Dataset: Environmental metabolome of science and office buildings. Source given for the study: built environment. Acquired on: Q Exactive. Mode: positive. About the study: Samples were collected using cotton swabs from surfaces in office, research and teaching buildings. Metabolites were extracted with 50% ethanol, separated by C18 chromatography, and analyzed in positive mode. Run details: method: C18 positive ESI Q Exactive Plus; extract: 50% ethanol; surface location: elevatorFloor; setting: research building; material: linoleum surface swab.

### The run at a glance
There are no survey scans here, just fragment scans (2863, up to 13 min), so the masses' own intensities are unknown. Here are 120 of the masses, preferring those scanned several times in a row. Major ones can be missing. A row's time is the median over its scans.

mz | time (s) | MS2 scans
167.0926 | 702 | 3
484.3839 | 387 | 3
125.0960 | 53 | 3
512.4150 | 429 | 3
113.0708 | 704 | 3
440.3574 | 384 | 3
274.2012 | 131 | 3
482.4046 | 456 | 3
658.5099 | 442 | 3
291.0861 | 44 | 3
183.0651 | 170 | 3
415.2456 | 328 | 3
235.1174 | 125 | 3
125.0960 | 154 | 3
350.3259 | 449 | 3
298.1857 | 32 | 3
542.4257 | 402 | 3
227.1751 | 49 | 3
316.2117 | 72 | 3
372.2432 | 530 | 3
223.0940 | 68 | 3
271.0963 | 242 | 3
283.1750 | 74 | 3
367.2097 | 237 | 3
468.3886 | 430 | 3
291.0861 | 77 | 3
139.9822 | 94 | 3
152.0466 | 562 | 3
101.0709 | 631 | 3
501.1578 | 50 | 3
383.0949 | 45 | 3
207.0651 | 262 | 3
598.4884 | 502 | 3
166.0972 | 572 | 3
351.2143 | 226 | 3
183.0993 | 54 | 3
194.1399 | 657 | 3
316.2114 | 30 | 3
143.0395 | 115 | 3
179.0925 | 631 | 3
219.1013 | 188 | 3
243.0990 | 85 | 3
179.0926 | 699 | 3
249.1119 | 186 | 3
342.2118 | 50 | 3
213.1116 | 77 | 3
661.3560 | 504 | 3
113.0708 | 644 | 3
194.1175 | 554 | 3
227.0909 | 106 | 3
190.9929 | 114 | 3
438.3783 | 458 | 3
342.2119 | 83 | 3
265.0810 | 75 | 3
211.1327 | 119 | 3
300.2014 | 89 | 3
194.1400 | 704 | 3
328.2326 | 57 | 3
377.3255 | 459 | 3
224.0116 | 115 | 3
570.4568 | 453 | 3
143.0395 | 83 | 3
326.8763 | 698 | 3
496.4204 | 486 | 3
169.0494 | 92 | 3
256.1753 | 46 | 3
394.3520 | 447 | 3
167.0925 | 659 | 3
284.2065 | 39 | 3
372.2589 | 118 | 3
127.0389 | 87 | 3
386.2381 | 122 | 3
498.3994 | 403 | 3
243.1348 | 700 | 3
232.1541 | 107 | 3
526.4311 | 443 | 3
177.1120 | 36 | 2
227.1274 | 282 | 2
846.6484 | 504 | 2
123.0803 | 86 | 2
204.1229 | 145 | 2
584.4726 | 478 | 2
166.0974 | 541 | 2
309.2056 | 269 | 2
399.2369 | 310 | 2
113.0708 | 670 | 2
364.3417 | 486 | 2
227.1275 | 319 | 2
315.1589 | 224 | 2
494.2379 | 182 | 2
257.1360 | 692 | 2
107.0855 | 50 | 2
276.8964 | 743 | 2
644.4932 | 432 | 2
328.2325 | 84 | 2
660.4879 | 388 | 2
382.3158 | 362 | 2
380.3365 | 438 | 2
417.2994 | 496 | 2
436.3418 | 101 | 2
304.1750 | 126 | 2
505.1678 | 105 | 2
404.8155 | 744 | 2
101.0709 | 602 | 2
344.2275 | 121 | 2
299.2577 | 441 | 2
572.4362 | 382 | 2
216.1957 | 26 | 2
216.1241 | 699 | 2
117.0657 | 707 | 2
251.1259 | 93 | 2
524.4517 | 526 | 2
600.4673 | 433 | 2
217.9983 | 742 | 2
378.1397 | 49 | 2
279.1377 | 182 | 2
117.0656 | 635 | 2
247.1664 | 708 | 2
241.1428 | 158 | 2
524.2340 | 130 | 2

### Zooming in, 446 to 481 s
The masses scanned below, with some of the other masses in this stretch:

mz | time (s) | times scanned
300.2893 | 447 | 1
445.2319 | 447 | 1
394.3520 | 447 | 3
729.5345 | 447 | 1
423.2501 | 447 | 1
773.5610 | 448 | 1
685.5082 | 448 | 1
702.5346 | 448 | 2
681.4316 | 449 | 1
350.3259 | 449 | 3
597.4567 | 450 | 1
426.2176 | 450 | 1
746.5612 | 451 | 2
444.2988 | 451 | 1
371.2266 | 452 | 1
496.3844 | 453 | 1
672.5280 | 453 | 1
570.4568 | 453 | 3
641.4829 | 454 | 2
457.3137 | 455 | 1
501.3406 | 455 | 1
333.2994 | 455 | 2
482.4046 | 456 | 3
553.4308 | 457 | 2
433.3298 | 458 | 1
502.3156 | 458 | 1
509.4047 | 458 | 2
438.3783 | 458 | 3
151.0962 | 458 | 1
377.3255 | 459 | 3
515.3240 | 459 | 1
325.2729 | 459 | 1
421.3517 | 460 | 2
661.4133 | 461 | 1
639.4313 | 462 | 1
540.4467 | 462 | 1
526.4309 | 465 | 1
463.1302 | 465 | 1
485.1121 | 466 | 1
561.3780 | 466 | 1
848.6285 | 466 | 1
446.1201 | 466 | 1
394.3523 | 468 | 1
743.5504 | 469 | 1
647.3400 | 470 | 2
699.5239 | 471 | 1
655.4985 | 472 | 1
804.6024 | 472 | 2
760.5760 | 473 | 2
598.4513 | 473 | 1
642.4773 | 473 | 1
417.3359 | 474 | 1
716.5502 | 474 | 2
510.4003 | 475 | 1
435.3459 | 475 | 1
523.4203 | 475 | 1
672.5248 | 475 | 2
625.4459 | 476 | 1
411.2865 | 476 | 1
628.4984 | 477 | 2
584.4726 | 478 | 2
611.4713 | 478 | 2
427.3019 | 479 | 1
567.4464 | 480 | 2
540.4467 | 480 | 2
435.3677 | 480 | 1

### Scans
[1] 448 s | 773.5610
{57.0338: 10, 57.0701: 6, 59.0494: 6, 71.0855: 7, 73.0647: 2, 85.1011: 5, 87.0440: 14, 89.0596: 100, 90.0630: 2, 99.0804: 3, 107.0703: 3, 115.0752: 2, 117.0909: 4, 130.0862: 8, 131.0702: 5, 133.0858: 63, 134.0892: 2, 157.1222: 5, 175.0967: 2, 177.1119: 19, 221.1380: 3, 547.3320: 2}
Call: Ion formula probably C39H81O14+. Another ion of the same compound would help confirm this.
Assigned peaks: 57.0338: C3H5O+ | 57.0701: C4H9+ | 59.0494: C3H7O+ | 71.0855: C5H11+ | 85.1011: C6H13+ | 87.0440: C4H7O2+ | 89.0596: C4H9O2+ | 117.0909: C6H13O2+ | 131.0702: C6H11O3+ | 133.0858: C6H13O3+ | 157.1222: C9H17O2+ | 177.1119: C8H17O4+

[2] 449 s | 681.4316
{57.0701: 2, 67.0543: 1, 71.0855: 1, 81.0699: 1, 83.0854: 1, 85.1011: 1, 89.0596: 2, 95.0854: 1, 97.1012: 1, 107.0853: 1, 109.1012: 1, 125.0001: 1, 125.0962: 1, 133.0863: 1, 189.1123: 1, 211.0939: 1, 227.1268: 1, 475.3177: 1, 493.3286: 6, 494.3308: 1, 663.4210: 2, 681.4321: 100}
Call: Candidate ion formulas, none certain: C39H62NaO8+ 0.44. Neutral losses: H2O to 663.4210. Low-mass fragments fit 133.0863 C6H13O3+, 125.0962 C8H13O+, 109.1012 C8H13+, 107.0853 C8H11+, 97.1012 C7H13+, 95.0854 C7H11+, 89.0596 C4H9O2+, 85.1011 C6H13+, 83.0854 C6H11+, 81.0699 C6H9+, 71.0855 C5H11+, 67.0543 C5H7+, 57.0701 C4H9+.

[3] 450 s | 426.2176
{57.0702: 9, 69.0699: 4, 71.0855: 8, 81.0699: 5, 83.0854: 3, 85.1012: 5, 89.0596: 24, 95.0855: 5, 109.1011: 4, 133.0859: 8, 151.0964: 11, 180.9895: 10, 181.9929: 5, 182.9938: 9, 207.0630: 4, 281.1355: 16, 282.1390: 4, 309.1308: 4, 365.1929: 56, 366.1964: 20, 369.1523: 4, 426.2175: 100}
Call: Low-mass fragments fit 151.0964 C6H15O4+, 133.0859 C6H13O3+, 109.1011 C8H13+, 95.0855 C7H11+, 89.0596 C4H9O2+, 85.1012 C6H13+, 83.0854 C6H11+, 81.0699 C6H9+, 71.0855 C5H11+, 69.0699 C5H9+, 57.0702 C4H9+.

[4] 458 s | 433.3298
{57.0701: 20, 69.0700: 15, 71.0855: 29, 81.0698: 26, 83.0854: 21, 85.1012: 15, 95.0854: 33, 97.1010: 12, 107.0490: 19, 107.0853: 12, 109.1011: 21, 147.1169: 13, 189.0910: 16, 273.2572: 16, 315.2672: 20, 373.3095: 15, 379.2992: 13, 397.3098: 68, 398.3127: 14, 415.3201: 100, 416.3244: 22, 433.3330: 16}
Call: Ion formula C27H45O4+; adduct and structure open. Likely class: Steroids and steroid derivatives.
Assigned peaks: 57.0701: C4H9+ | 69.0700: C5H9+ | 71.0855: C5H11+ | 81.0698: C6H9+ | 83.0854: C6H11+ | 85.1012: C6H13+ | 95.0854: C7H11+ | 97.1010: C7H13+ | 107.0490: C7H7O+ | 107.0853: C8H11+ | 109.1011: C8H13+ | 147.1169: C11H15+ | 189.0910: C12H13O2+ | 273.2572: C20H33+ (C7H12O4 lost) | 315.2672: C22H35O+ (C5H10O3 lost) | 373.3095: C25H41O2+ (C2H4O2 lost) | 379.2992: C27H39O+ (3 H2O lost) | 397.3098: C27H41O2+ (2 H2O lost) | 415.3201: C27H43O3+ (H2O lost) | 433.3330: C27H45O4+ precursor

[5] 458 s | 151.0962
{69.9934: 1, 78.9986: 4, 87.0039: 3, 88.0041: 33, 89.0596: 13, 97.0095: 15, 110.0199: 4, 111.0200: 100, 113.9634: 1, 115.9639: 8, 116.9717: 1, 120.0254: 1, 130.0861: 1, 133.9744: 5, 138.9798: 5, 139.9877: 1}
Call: Ion formula probably C6H15O4+. Some main peaks are unassigned, so the spectrum may be mixed.

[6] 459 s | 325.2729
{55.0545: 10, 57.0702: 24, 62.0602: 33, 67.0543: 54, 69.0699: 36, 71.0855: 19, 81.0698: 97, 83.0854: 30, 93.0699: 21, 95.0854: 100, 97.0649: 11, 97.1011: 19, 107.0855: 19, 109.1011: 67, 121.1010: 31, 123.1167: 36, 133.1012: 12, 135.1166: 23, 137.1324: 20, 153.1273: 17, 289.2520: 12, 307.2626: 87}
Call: Ion formula C20H37O3+; adduct and structure open.
Assigned peaks: 55.0545: C4H7+ | 57.0702: C4H9+ | 67.0543: C5H7+ | 69.0699: C5H9+ | 71.0855: C5H11+ | 81.0698: C6H9+ | 83.0854: C6H11+ | 93.0699: C7H9+ | 95.0854: C7H11+ | 97.0649: C6H9O+ | 97.1011: C7H13+ | 107.0855: C8H11+ | 109.1011: C8H13+ | 121.1010: C9H13+ | 123.1167: C9H15+ | 133.1012: C10H13+ | 135.1166: C10H15+ (C10H22O3 lost) | 137.1324: C10H17+ (C10H20O3 lost) | 153.1273: C10H17O+ (C10H20O2 lost) | 289.2520: C20H33O+ (2 H2O lost) | 307.2626: C20H35O2+ (H2O lost)

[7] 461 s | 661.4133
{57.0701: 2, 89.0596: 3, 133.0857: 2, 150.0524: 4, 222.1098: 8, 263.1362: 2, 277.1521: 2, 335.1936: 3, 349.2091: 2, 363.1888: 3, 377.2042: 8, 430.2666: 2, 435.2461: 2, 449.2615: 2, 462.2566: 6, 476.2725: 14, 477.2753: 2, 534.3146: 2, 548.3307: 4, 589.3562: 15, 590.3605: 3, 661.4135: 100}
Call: Likely formula C33H58N4O8 ([M+Na]+, ion C33H58N4NaO8+). Likely class: Peptidomimetics.
Assigned peaks: 57.0701: C4H9+ | 150.0524: C6H9NNaO2+ | 222.1098: C10H17NNaO3+ | 263.1362: C12H20N2NaO3+ | 277.1521: C13H22N2NaO3+ | 335.1936: C16H28N2NaO4+ | 349.2091: C17H30N2NaO4+ | 363.1888: C17H28N2NaO5+ | 377.2042: C18H30N2NaO5+ | 430.2666: C22H37N3NaO4+ | 462.2566: C22H37N3NaO6+ (C11H21NO2 lost) | 476.2725: C23H39N3NaO6+ (C10H19NO2 lost) | 534.3146: C26H45N3NaO7+ (C7H13NO lost) | 589.3562: C29H50N4NaO7+ (C4H8O lost) | 661.4135: C33H58N4NaO8+ precursor
Chance of each structure for C33H58N4O8 [M+Na]+: Sporidesmolide-I, CC(C)CC1N=C(O)C(C(C)C)N=C(O)C(C(C)C)OC(=O)C(CC(C)C)N(C)C(=O)C(C(C)C)N=C(O)C(C(C)C)OC1=O (0.16) | CC(C)CC1NC(=O)C(C(C)C)NC(=O)CC(C)COC(=O)C(CC(C)C)N(C)C(=O)C(C(C)C)NC(=O)C(C(C)C)OC1=O (0.14) | none of these (0.70)

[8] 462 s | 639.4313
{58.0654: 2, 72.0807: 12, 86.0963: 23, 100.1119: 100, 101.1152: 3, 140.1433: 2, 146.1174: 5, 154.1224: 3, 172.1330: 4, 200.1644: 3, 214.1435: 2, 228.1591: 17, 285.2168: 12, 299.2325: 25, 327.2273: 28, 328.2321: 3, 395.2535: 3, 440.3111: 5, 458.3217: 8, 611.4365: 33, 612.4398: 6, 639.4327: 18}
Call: Elutes with scan 7, and the two masses fit one molecule, C33H58N4O8, as [M+Na]+ there and [M+H]+ here. The ion is then C33H59N4O8+.
Assigned peaks: 72.0807: C4H10N+ | 86.0963: C5H12N+ | 100.1119: C6H14N+ | 146.1174: C7H16NO2+ | 172.1330: C9H18NO2+ | 228.1591: C12H22NO3+ | 285.2168: C15H29N2O3+ | 299.2325: C16H31N2O3+ | 327.2273: C17H31N2O4+ | 440.3111: C23H42N3O5+ (C10H17NO3 lost) | 458.3217: C23H44N3O6+ (C10H15NO2 lost) | 611.4365: C32H59N4O7+ (CO lost) | 639.4327: C33H59N4O8+ precursor

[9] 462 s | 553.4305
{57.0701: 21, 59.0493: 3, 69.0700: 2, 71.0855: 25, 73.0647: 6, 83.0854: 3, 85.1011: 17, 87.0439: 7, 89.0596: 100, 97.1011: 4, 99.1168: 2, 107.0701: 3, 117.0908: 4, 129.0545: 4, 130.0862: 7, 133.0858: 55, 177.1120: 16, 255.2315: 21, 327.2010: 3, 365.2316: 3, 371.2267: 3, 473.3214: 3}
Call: Likely formula C29H60O9 ([M+H]+, ion C29H61O9+). Likely class: Organooxygen compounds.
Assigned peaks: 57.0701: C4H9+ | 71.0855: C5H11+ | 73.0647: C4H9O+ | 85.1011: C6H13+ | 87.0439: C4H7O2+ | 89.0596: C4H9O2+ | 97.1011: C7H13+ | 129.0545: C6H9O3+ | 133.0858: C6H13O3+ | 177.1120: C8H17O4+ | 255.2315: C16H31O2+
Chance of each structure for C29H60O9 [M+H]+: CCCCCCCCCCCCCOCCOCCOCCOCCOCCOCCOCCOCCO (0.27) | CCCCCCC(C)CCCCCOCCOCCOCCOCCOCCOCCOCCOCCO (in silico) (0.03) | none of these (0.70)

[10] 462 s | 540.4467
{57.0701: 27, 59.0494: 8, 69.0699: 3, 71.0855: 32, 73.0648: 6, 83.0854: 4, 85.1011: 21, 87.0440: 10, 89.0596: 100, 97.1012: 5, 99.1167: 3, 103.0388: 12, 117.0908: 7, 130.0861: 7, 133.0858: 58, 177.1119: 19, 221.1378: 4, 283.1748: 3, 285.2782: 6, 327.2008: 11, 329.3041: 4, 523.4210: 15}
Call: Likely formula C28H58O8 ([M+NH4]+, ion C28H62NO8+). Likely class: Organooxygen compounds.
Assigned peaks: 57.0701: C4H9+ | 59.0494: C3H7O+ | 71.0855: C5H11+ | 73.0648: C4H9O+ | 83.0854: C6H11+ | 85.1011: C6H13+ | 87.0440: C4H7O2+ | 97.1012: C7H13+ | 103.0388: C4H7O3+ | 117.0908: C6H13O2+ | 285.2782: C18H37O2+ | 327.2008: C14H31O8+ | 523.4210: C28H59O8+ (NH3 lost)
Chance of each structure for C28H58O8 [M+NH4]+: CCCCCCCCCCCCCCOCCOCCOCCOCCOCCOCCOCCO (0.48) | none of these (0.52)

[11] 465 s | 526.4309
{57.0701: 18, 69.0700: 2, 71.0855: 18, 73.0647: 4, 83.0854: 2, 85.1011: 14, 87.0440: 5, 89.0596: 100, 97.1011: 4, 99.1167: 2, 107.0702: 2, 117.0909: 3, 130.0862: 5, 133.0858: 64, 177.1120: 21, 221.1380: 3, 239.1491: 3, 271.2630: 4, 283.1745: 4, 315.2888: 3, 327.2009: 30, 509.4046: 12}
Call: Likely formula C27H56O8 ([M+NH4]+, ion C27H60NO8+). Likely class: Organooxygen compounds.
Assigned peaks: 57.0701: C4H9+ | 71.0855: C5H11+ | 73.0647: C4H9O+ | 85.1011: C6H13+ | 87.0440: C4H7O2+ | 327.2009: C14H31O8+ (C13H29N lost) | 509.4046: C27H57O8+ (NH3 lost)
Chance of each structure for C27H56O8 [M+NH4]+: CCCCCCCCCCCCCOCCOCCOCCOCCOCCOCCOCCO (0.19) | CCCCCCCCCCCC(C)OCCOCCOCCOCCOCCOCCOCCO (in silico) (0.10) | none of these (0.71)

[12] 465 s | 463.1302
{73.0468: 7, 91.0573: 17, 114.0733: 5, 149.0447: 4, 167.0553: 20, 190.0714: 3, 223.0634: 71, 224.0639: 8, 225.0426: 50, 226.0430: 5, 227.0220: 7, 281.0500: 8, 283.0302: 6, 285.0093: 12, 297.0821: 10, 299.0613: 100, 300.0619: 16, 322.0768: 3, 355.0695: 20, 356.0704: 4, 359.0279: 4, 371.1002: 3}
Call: Likely siloxane background ion.

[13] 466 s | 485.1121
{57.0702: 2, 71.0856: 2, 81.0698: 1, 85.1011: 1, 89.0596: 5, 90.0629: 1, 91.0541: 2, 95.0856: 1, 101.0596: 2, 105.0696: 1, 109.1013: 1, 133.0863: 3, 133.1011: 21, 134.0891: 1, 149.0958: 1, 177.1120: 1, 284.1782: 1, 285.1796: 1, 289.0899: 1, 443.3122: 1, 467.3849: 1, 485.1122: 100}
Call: Ion formula probably C23H21F3N2NaO3S+. Another ion of the same compound would help confirm this.
Assigned peaks: 57.0702: C4H9+ | 71.0856: C5H11+ | 81.0698: C6H9+ | 85.1011: C6H13+ | 91.0541: C7H7+ | 95.0856: C7H11+ | 101.0596: C5H9O2+ | 109.1013: C8H13+ | 133.1011: C10H13+ | 289.0899: C16H17O3S+ (C7H4F3N2Na lost) | 485.1122: C23H21F3N2NaO3S+ precursor

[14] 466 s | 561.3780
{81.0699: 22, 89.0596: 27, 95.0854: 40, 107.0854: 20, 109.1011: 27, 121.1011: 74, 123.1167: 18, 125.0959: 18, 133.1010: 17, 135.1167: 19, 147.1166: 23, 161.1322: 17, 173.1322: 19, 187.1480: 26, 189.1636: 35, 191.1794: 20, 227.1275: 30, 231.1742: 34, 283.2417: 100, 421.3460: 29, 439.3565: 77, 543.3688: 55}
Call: Comes out with scan 10, and the two masses fit one molecule, C28H58O8, as [M+NH4]+ there and [M+K]+ here. Without that clue: Ion formula C33H53O7+; adduct and structure open.
Assigned peaks: 81.0699: C6H9+ | 95.0854: C7H11+ | 107.0854: C8H11+ | 109.1011: C8H13+ | 121.1011: C9H13+ | 123.1167: C9H15+ | 125.0959: C8H13O+ | 133.1010: C10H13+ | 135.1167: C10H15+ | 147.1166: C11H15+ | 161.1322: C12H17+ | 173.1322: C13H17+ | 187.1480: C14H19+ | 189.1636: C14H21+ | 191.1794: C14H23+ | 227.1275: C12H19O4+ | 231.1742: C16H23O+ | 283.2417: C21H31+ | 421.3460: C30H45O+ (C3H8O6 lost) | 439.3565: C30H47O2+ (C3H6O5 lost) | 543.3688: C33H51O6+ (H2O lost)

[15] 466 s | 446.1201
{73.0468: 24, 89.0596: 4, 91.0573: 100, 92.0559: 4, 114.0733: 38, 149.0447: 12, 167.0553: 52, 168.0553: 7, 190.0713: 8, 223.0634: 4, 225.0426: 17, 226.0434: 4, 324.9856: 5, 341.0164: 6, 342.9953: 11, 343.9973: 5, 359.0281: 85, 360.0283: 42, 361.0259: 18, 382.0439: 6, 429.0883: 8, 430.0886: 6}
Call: Likely siloxane background ion.

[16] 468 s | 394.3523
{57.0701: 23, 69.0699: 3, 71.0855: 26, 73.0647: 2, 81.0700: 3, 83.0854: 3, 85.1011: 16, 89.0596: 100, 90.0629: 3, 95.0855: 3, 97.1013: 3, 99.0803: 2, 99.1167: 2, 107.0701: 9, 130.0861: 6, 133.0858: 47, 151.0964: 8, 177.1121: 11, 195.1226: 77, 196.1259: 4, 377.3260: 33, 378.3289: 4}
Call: Likely formula C21H44O5 ([M+NH4]+, ion C21H48NO5+). Likely class: Organooxygen compounds.
Assigned peaks: 57.0701: C4H9+ | 71.0855: C5H11+ | 85.1011: C6H13+ | 107.0701: C4H11O3+ | 151.0964: C6H15O4+ | 195.1226: C8H19O5+ (C13H29N lost) | 377.3260: C21H45O5+ (NH3 lost)

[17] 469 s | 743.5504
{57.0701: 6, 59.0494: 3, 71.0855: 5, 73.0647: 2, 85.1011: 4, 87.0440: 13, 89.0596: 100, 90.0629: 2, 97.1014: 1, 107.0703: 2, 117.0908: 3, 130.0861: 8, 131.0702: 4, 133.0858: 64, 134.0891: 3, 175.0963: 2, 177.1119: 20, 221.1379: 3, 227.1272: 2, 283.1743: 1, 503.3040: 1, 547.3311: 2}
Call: Tentatively CCCCCCCCCCCCCCOCCOCCOCCOCCOCCOCCOCCOCCOCCOCCOCCOCCO or a related isomer (C38H78O13, [M+H]+). Likely class: Organooxygen compounds.
Assigned peaks: 57.0701: C4H9+ | 71.0855: C5H11+ | 85.1011: C6H13+ | 87.0440: C4H7O2+ | 89.0596: C4H9O2+ | 133.0858: C6H13O3+ | 177.1119: C8H17O4+

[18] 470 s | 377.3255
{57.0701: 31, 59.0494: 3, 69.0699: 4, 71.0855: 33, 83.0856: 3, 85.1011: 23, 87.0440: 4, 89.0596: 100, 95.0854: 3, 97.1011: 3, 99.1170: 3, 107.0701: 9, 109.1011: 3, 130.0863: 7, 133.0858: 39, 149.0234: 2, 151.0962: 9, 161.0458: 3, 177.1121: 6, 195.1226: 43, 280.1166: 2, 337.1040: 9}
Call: Ion formula C21H45O5+; adduct and structure open. Likely class: Organooxygen compounds.
Assigned peaks: 57.0701: C4H9+ | 71.0855: C5H11+ | 85.1011: C6H13+ | 107.0701: C4H11O3+ | 151.0962: C6H15O4+ | 195.1226: C8H19O5+ (C13H26 lost)

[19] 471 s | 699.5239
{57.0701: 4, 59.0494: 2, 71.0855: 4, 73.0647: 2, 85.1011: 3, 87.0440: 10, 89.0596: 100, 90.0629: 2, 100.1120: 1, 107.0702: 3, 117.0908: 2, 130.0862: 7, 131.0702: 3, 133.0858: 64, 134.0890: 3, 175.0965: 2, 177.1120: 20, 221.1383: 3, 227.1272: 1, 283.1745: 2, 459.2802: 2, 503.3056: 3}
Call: Tentatively CCCCCCCCCCCCCCOCCOCCOCCOCCOCCOCCOCCOCCOCCOCCOCCO or a related isomer (C36H74O12, [M+H]+). Likely class: Organooxygen compounds.
Assigned peaks: 71.0855: C5H11+ | 87.0440: C4H7O2+ | 89.0596: C4H9O2+ | 133.0858: C6H13O3+ | 177.1120: C8H17O4+

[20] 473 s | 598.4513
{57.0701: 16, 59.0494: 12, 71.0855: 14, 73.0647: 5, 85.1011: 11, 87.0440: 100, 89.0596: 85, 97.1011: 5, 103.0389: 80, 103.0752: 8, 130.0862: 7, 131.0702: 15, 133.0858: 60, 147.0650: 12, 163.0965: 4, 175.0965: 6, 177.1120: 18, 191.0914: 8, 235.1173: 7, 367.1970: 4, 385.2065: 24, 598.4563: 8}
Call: Likely formula C30H60O10 ([M+NH4]+, ion C30H64NO10+).
Assigned peaks: 57.0701: C4H9+ | 59.0494: C3H7O+ | 71.0855: C5H11+ | 73.0647: C4H9O+ | 85.1011: C6H13+ | 87.0440: C4H7O2+ | 89.0596: C4H9O2+ | 97.1011: C7H13+ | 103.0389: C4H7O3+ | 103.0752: C5H11O2+ | 131.0702: C6H11O3+ | 133.0858: C6H13O3+ | 147.0650: C6H11O4+ | 163.0965: C7H15O4+ | 175.0965: C8H15O4+ | 177.1120: C8H17O4+ | 191.0914: C8H15O5+ | 235.1173: C10H19O6+ | 385.2065: C16H33O10+ | 598.4563: C30H64NO10+ precursor

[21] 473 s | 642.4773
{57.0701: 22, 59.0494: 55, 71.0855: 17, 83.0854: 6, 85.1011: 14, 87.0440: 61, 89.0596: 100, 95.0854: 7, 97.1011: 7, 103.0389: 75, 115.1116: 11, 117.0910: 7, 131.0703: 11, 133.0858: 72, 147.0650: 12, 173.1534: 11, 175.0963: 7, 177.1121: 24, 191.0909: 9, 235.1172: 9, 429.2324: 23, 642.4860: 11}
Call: Likely formula C32H64O11 ([M+NH4]+, ion C32H68NO11+). Likely class: Carboxylic acids and derivatives.
Assigned peaks: 57.0701: C4H9+ | 59.0494: C3H7O+ | 71.0855: C5H11+ | 83.0854: C6H11+ | 85.1011: C6H13+ | 87.0440: C4H7O2+ | 89.0596: C4H9O2+ | 95.0854: C7H11+ | 97.1011: C7H13+ | 103.0389: C4H7O3+ | 115.1116: C7H15O+ | 117.0910: C6H13O2+ | 131.0703: C6H11O3+ | 133.0858: C6H13O3+ | 147.0650: C6H11O4+ | 173.1534: C10H21O2+ | 175.0963: C8H15O4+ | 177.1121: C8H17O4+ | 191.0909: C8H15O5+ | 235.1172: C10H19O6+ | 429.2324: C18H37O11+
Chance of each structure for C32H64O11 [M+NH4]+: CCCCCCCCCCCCCCOCCOCCOCCOCCOCCOCCOCCOCCOCC(=O)O (0.18) | CCCCCCCCCCOCCOCCOCCOCCOCCOCCOCCOCCOCC(=O)OC(C)(C)C (0.04) | none of these (0.78)

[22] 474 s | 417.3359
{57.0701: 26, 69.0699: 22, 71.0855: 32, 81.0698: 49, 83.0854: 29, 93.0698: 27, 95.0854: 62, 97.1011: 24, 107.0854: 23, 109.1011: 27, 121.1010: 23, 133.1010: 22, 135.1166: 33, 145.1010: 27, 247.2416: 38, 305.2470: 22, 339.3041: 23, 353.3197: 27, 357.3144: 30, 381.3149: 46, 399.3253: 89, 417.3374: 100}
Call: Level 3: related to the [M+H-H2O]+ ion of cholestan-6-oxo-3,5-diol (LMST01010126), CC(C)CCCC(C)C1CCC2C3CC(=O)C4(O)CC(O)CCC4(C)C3CCC12C, with +O (+15.9949 Da). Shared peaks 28, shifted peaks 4. Ion formula C27H45O3+. The formula is firmer than the structure.
Assigned peaks: 57.0701: C4H9+ | 69.0699: C5H9+ | 71.0855: C5H11+ | 81.0698: C6H9+ | 83.0854: C6H11+ | 93.0698: C7H9+ | 95.0854: C7H11+ | 97.1011: C7H13+ | 107.0854: C8H11+ | 109.1011: C8H13+ | 121.1010: C9H13+ | 133.1010: C10H13+ | 135.1166: C10H15+ | 145.1010: C11H13+ | 381.3149: C27H41O+ (2 H2O lost) | 399.3253: C27H43O2+ (H2O lost) | 417.3374: C27H45O3+ precursor

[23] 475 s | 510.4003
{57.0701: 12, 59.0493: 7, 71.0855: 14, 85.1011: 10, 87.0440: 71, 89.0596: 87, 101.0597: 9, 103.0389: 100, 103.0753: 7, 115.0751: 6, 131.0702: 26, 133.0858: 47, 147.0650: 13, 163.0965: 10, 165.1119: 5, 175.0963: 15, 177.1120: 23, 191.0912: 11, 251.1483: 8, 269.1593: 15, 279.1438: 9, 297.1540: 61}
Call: Likely formula C26H52O8 ([M+NH4]+, ion C26H56NO8+).
Assigned peaks: 57.0701: C4H9+ | 59.0493: C3H7O+ | 71.0855: C5H11+ | 85.1011: C6H13+ | 87.0440: C4H7O2+ | 89.0596: C4H9O2+ | 101.0597: C5H9O2+ | 103.0389: C4H7O3+ | 103.0753: C5H11O2+ | 115.0751: C6H11O2+ | 131.0702: C6H11O3+ | 133.0858: C6H13O3+ | 147.0650: C6H11O4+ | 163.0965: C7H15O4+ | 165.1119: C7H17O4+ | 175.0963: C8H15O4+ | 177.1120: C8H17O4+ | 191.0912: C8H15O5+ | 251.1483: C11H23O6+ | 269.1593: C11H25O7+ | 279.1438: C12H23O7+ | 297.1540: C12H25O8+
Chance of each structure for C26H52O8 [M+NH4]+: CCCCCCCCCCCCCCOCCOCCOCCOCCOCCOCC(=O)O (0.13) | none of these (0.87)

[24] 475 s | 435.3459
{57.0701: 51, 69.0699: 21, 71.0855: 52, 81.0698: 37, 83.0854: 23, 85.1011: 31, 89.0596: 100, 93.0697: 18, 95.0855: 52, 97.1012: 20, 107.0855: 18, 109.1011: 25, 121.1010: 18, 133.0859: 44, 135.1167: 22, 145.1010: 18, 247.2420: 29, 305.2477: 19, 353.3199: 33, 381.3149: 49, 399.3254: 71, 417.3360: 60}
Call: Ion formula C27H47O4+; adduct and structure open.
Assigned peaks: 57.0701: C4H9+ | 69.0699: C5H9+ | 71.0855: C5H11+ | 81.0698: C6H9+ | 83.0854: C6H11+ | 85.1011: C6H13+ | 93.0697: C7H9+ | 95.0855: C7H11+ | 97.1012: C7H13+ | 107.0855: C8H11+ | 109.1011: C8H13+ | 121.1010: C9H13+ | 135.1167: C10H15+ | 145.1010: C11H13+ | 247.2420: C18H31+ (C9H16O4 lost) | 305.2477: C20H33O2+ (C7H14O2 lost) | 353.3199: C26H41+ | 381.3149: C27H41O+ (3 H2O lost) | 399.3254: C27H43O2+ (2 H2O lost) | 417.3360: C27H45O3+ (H2O lost)
Chance of each structure for C27H46O4 [M+H]+: cholest-7-en-3beta,5alpha,6alpha,9alpha-tetrol, CC(C)CCCC(C)C1CCC2C3=CC(O)C4(O)CC(O)CCC4(C)C3(O)CCC21C (0.05) | CC(C)CCCC(C)C1CCC2C3CC(=O)OC4(O)CC(O)CCC4(C)C3CCC12C (in silico) (0.04) | CC(C)CCCC(C)C1CCC2C3OC(=O)CC4C(O)C(O)CCC4(C)C3CCC12C (0.04) | none of these (0.87)

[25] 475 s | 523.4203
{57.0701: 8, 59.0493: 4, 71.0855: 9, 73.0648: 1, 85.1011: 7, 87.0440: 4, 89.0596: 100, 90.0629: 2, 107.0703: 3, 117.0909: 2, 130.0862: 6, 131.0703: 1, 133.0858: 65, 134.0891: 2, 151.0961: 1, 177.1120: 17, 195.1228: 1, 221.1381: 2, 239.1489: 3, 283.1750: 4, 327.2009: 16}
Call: Likely formula C28H58O8 ([M+H]+, ion C28H59O8+).
Assigned peaks: 57.0701: C4H9+ | 71.0855: C5H11+ | 85.1011: C6H13+ | 87.0440: C4H7O2+ | 283.1750: C12H27O7+ | 327.2009: C14H31O8+ (C14H28 lost)
Chance of each structure for C28H58O8 [M+H]+: CCCCCCCCCCCCCCOCCOCCOCCOCCOCCOCCOCCO (0.40) | CCCCCCCCCCCCC(C)OCCOCCOCCOCCOCCOCCOCCO (in silico) (0.04) | none of these (0.56)

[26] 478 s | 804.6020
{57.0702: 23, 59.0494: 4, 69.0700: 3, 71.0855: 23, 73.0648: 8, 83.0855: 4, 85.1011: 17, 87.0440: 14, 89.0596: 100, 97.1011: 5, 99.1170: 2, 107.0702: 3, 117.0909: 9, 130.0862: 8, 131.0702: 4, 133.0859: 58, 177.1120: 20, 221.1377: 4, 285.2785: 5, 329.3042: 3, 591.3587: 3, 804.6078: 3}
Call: Likely formula C40H82O14 ([M+NH4]+, ion C40H86NO14+). Likely class: Organooxygen compounds.
Assigned peaks: 57.0702: C4H9+ | 71.0855: C5H11+ | 73.0648: C4H9O+ | 85.1011: C6H13+ | 87.0440: C4H7O2+ | 89.0596: C4H9O2+ | 97.1011: C7H13+ | 117.0909: C6H13O2+ | 131.0702: C6H11O3+ | 133.0859: C6H13O3+ | 177.1120: C8H17O4+ | 221.1377: C10H21O5+ | 285.2785: C18H37O2+ | 804.6078: C40H86NO14+ precursor
Chance of each structure for C40H82O14 [M+NH4]+: CCCCCCCCCCCCCCOCCOCCOCCOCCOCCOCCOCCOCCOCCOCCOCCOCCOCCO (0.49) | none of these (0.51)

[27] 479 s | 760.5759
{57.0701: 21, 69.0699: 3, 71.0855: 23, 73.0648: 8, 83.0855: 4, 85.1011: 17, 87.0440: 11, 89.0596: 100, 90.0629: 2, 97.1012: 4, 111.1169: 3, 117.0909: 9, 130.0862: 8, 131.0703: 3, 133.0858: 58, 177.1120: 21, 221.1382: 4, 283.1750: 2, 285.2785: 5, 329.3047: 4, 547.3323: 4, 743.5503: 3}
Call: Elutes with scan 17, and the two masses fit one molecule, C38H78O13, as [M+H]+ there and [M+NH4]+ here. Tentatively CCCCCCCCCCCCCCOCCOCCOCCOCCOCCOCCOCCOCCOCCOCCOCCOCCO or a related isomer (C38H78O13, [M+NH4]+). Likely class: Organooxygen compounds.
Assigned peaks: 57.0701: C4H9+ | 71.0855: C5H11+ | 73.0648: C4H9O+ | 85.1011: C6H13+ | 87.0440: C4H7O2+ | 89.0596: C4H9O2+ | 117.0909: C6H13O2+ | 133.0858: C6H13O3+ | 177.1120: C8H17O4+ | 285.2785: C18H37O2+

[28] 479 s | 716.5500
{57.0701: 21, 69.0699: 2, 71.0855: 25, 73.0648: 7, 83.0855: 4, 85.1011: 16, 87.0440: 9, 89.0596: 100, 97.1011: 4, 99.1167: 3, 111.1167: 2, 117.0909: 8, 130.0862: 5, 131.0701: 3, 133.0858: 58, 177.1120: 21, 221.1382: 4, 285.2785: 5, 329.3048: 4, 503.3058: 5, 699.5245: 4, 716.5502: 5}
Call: Comes out with scan 19, and together they fit one molecule, C36H74O12, as [M+H]+ there and [M+NH4]+ here. Tentatively CCCCCCCCCCCCCCOCCOCCOCCOCCOCCOCCOCCOCCOCCOCCOCCO or a related isomer (C36H74O12, [M+NH4]+). Likely class: Organooxygen compounds.
Assigned peaks: 57.0701: C4H9+ | 71.0855: C5H11+ | 73.0648: C4H9O+ | 85.1011: C6H13+ | 87.0440: C4H7O2+ | 89.0596: C4H9O2+ | 97.1011: C7H13+ | 117.0909: C6H13O2+ | 133.0858: C6H13O3+ | 177.1120: C8H17O4+ | 221.1382: C10H21O5+ | 285.2785: C18H37O2+ | 503.3058: C22H47O12+ | 699.5245: C36H75O12+ (NH3 lost) | 716.5502: C36H78NO12+ precursor

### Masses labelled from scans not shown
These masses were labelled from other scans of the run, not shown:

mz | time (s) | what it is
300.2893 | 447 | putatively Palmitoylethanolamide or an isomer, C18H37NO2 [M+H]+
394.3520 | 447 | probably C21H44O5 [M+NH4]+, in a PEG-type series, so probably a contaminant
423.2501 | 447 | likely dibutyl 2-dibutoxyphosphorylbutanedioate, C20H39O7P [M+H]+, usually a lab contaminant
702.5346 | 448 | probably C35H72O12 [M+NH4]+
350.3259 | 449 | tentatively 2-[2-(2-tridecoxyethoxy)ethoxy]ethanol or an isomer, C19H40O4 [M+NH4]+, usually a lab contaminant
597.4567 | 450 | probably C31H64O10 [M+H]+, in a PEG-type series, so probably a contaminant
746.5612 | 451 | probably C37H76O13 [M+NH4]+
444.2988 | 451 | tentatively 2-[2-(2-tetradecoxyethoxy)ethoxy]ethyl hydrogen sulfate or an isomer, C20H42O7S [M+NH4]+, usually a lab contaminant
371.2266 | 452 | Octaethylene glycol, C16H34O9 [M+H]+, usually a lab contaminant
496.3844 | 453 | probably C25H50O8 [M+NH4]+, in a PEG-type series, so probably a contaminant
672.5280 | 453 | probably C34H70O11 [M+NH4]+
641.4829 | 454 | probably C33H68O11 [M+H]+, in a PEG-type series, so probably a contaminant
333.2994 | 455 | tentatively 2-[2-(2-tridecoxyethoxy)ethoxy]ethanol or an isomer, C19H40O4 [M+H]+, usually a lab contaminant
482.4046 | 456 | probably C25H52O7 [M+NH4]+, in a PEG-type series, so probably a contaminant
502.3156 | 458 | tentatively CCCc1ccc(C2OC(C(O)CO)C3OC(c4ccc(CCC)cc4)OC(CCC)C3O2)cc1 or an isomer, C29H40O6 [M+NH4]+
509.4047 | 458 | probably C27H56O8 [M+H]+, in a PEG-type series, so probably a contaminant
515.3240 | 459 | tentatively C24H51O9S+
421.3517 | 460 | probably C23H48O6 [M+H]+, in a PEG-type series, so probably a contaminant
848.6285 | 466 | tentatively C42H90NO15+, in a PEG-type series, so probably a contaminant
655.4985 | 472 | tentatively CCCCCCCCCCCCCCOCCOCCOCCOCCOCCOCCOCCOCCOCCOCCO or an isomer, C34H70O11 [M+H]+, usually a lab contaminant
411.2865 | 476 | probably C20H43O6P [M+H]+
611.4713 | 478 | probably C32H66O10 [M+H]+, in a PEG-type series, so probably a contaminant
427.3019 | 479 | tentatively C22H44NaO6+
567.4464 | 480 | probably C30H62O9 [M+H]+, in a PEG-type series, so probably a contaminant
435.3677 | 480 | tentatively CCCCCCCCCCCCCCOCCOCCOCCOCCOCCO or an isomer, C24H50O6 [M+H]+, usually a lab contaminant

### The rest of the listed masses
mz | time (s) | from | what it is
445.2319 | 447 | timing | probably [M+Na]+ of the molecule that gives 423.2501 (likely dibutyl 2-dibutoxyphosphorylbutanedioate), usually a lab contaminant
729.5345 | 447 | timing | probably [M+H]+ of the molecule that gives 746.5612 (C37H76O13)
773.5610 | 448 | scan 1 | tentatively C39H81O14+, in a PEG-type series, so probably a contaminant
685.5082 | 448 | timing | probably [M+H]+ of the molecule that gives 702.5346 (C35H72O12)
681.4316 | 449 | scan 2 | unlabelled
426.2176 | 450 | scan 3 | unlabelled
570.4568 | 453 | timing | probably [M+NH4]+ of the molecule that gives 553.4308 (C29H60O9), in a PEG-type series, so probably a contaminant
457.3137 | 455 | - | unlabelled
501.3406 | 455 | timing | probably [M+Na]+ of the molecule that gives 496.3844 (C25H50O8), in a PEG-type series, so probably a contaminant
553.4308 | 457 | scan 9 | probably C29H60O9 [M+H]+, in a PEG-type series, so probably a contaminant
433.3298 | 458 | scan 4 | C27H45O4+
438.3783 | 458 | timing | probably [M+NH4]+ of the molecule that gives 421.3517 (C23H48O6), in a PEG-type series, so probably a contaminant
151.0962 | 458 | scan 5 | tentatively C6H15O4+ (the spectrum may be mixed)
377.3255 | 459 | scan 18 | C21H45O5+, in a PEG-type series, so probably a contaminant
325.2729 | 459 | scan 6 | C20H37O3+
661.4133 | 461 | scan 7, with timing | probably [M+Na]+ of the molecule that gives 639.4313 (C33H58N4O8)
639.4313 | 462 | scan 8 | probably C33H58N4O8 [M+H]+
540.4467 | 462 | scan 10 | probably C28H58O8 [M+NH4]+, in a PEG-type series, so probably a contaminant
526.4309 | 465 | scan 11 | probably C27H56O8 [M+NH4]+, in a PEG-type series, so probably a contaminant
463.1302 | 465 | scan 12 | probably a siloxane background ion
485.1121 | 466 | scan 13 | tentatively C23H21F3N2NaO3S+
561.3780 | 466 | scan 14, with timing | C33H53O7+, though it may just be [M+K]+ of the molecule that gives 540.4467 (C28H58O8)
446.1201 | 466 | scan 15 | probably a siloxane background ion
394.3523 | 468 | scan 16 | probably C21H44O5 [M+NH4]+, in a PEG-type series, so probably a contaminant
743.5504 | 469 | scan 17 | tentatively CCCCCCCCCCCCCCOCCOCCOCCOCCOCCOCCOCCOCCOCCOCCOCCOCCO or an isomer, C38H78O13 [M+H]+, usually a lab contaminant
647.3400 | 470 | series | probably an ethoxylated polymer, one of a series with steps of C2H4O
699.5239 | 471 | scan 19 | tentatively CCCCCCCCCCCCCCOCCOCCOCCOCCOCCOCCOCCOCCOCCOCCOCCO or an isomer, C36H74O12 [M+H]+, usually a lab contaminant
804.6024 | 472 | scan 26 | probably C40H82O14 [M+NH4]+, in a PEG-type series, so probably a contaminant
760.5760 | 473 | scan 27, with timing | probably [M+NH4]+ of the molecule that gives 743.5504 (C38H78O13), usually a lab contaminant
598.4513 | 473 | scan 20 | probably C30H60O10 [M+NH4]+, in a PEG-type series, so probably a contaminant
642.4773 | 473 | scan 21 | probably C32H64O11 [M+NH4]+, in a PEG-type series, so probably a contaminant
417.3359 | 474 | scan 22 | C27H45O3+
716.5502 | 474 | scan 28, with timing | probably [M+NH4]+ of the molecule that gives 699.5239 (C36H74O12), usually a lab contaminant
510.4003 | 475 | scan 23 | probably C26H52O8 [M+NH4]+, in a PEG-type series, so probably a contaminant
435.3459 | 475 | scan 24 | C27H47O4+
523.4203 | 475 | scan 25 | probably C28H58O8 [M+H]+, in a PEG-type series, so probably a contaminant
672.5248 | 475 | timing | probably [M+NH4]+ of the molecule that gives 655.4985 (C34H70O11), usually a lab contaminant
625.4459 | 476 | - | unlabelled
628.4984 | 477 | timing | probably [M+NH4]+ of the molecule that gives 611.4713 (C32H66O10), in a PEG-type series, so probably a contaminant
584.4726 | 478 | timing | probably [M+NH4]+ of the molecule that gives 567.4464 (C30H62O9), in a PEG-type series, so probably a contaminant
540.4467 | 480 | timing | probably [M+NH4]+ of the molecule that gives 523.4203 (C28H58O8), in a PEG-type series, so probably a contaminant

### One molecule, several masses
- At 447 s, 2 masses probably come from one molecule, likely dibutyl 2-dibutoxyphosphorylbutanedioate (C20H39O7P), usually a lab contaminant: 423.2501 [M+H]+ and 445.2319 [M+Na]+.
- At 448 s, 2 masses probably come from one molecule, C35H72O12: 702.5346 [M+NH4]+ and 685.5082 [M+H]+.
- At 451 s, 2 masses probably come from one molecule, C37H76O13: 746.5612 [M+NH4]+ and 729.5345 [M+H]+.
- At 453 s, 2 masses probably come from one molecule, C25H50O8, in a PEG-type series, so probably a contaminant: 496.3844 [M+NH4]+ and 501.3406 [M+Na]+.
- At 457 s, 2 masses probably come from one molecule, C29H60O9, in a PEG-type series, so probably a contaminant: 553.4308 [M+H]+ and 570.4568 [M+NH4]+.
- At 460 s, 2 masses probably come from one molecule, C23H48O6, in a PEG-type series, so probably a contaminant: 421.3517 [M+H]+ and 438.3783 [M+NH4]+.
- At 462 s, 2 masses probably come from one molecule, C33H58N4O8: 639.4313 [M+H]+ and 661.4133 [M+Na]+.
- At 469 s, 2 masses probably come from one molecule, tentatively CCCCCCCCCCCCCCOCCOCCOCCOCCOCCOCCOCCOCCOCCOCCOCCOCCO or an isomer (C38H78O13), usually a lab contaminant: 743.5504 [M+H]+ and 760.5760 [M+NH4]+.
- At 471 s, 2 masses probably come from one molecule, tentatively CCCCCCCCCCCCCCOCCOCCOCCOCCOCCOCCOCCOCCOCCOCCOCCO or an isomer (C36H74O12), usually a lab contaminant: 699.5239 [M+H]+ and 716.5502 [M+NH4]+.
- At 472 s, 2 masses probably come from one molecule, tentatively CCCCCCCCCCCCCCOCCOCCOCCOCCOCCOCCOCCOCCOCCOCCO or an isomer (C34H70O11), usually a lab contaminant: 655.4985 [M+H]+ and 672.5248 [M+NH4]+.
- At 475 s, 2 masses probably come from one molecule, C28H58O8, in a PEG-type series, so probably a contaminant: 523.4203 [M+H]+ and 540.4467 [M+NH4]+.
- At 478 s, 2 masses probably come from one molecule, C32H66O10, in a PEG-type series, so probably a contaminant: 611.4713 [M+H]+ and 628.4984 [M+NH4]+.
- At 480 s, 2 masses probably come from one molecule, C30H62O9, in a PEG-type series, so probably a contaminant: 567.4464 [M+H]+ and 584.4726 [M+NH4]+.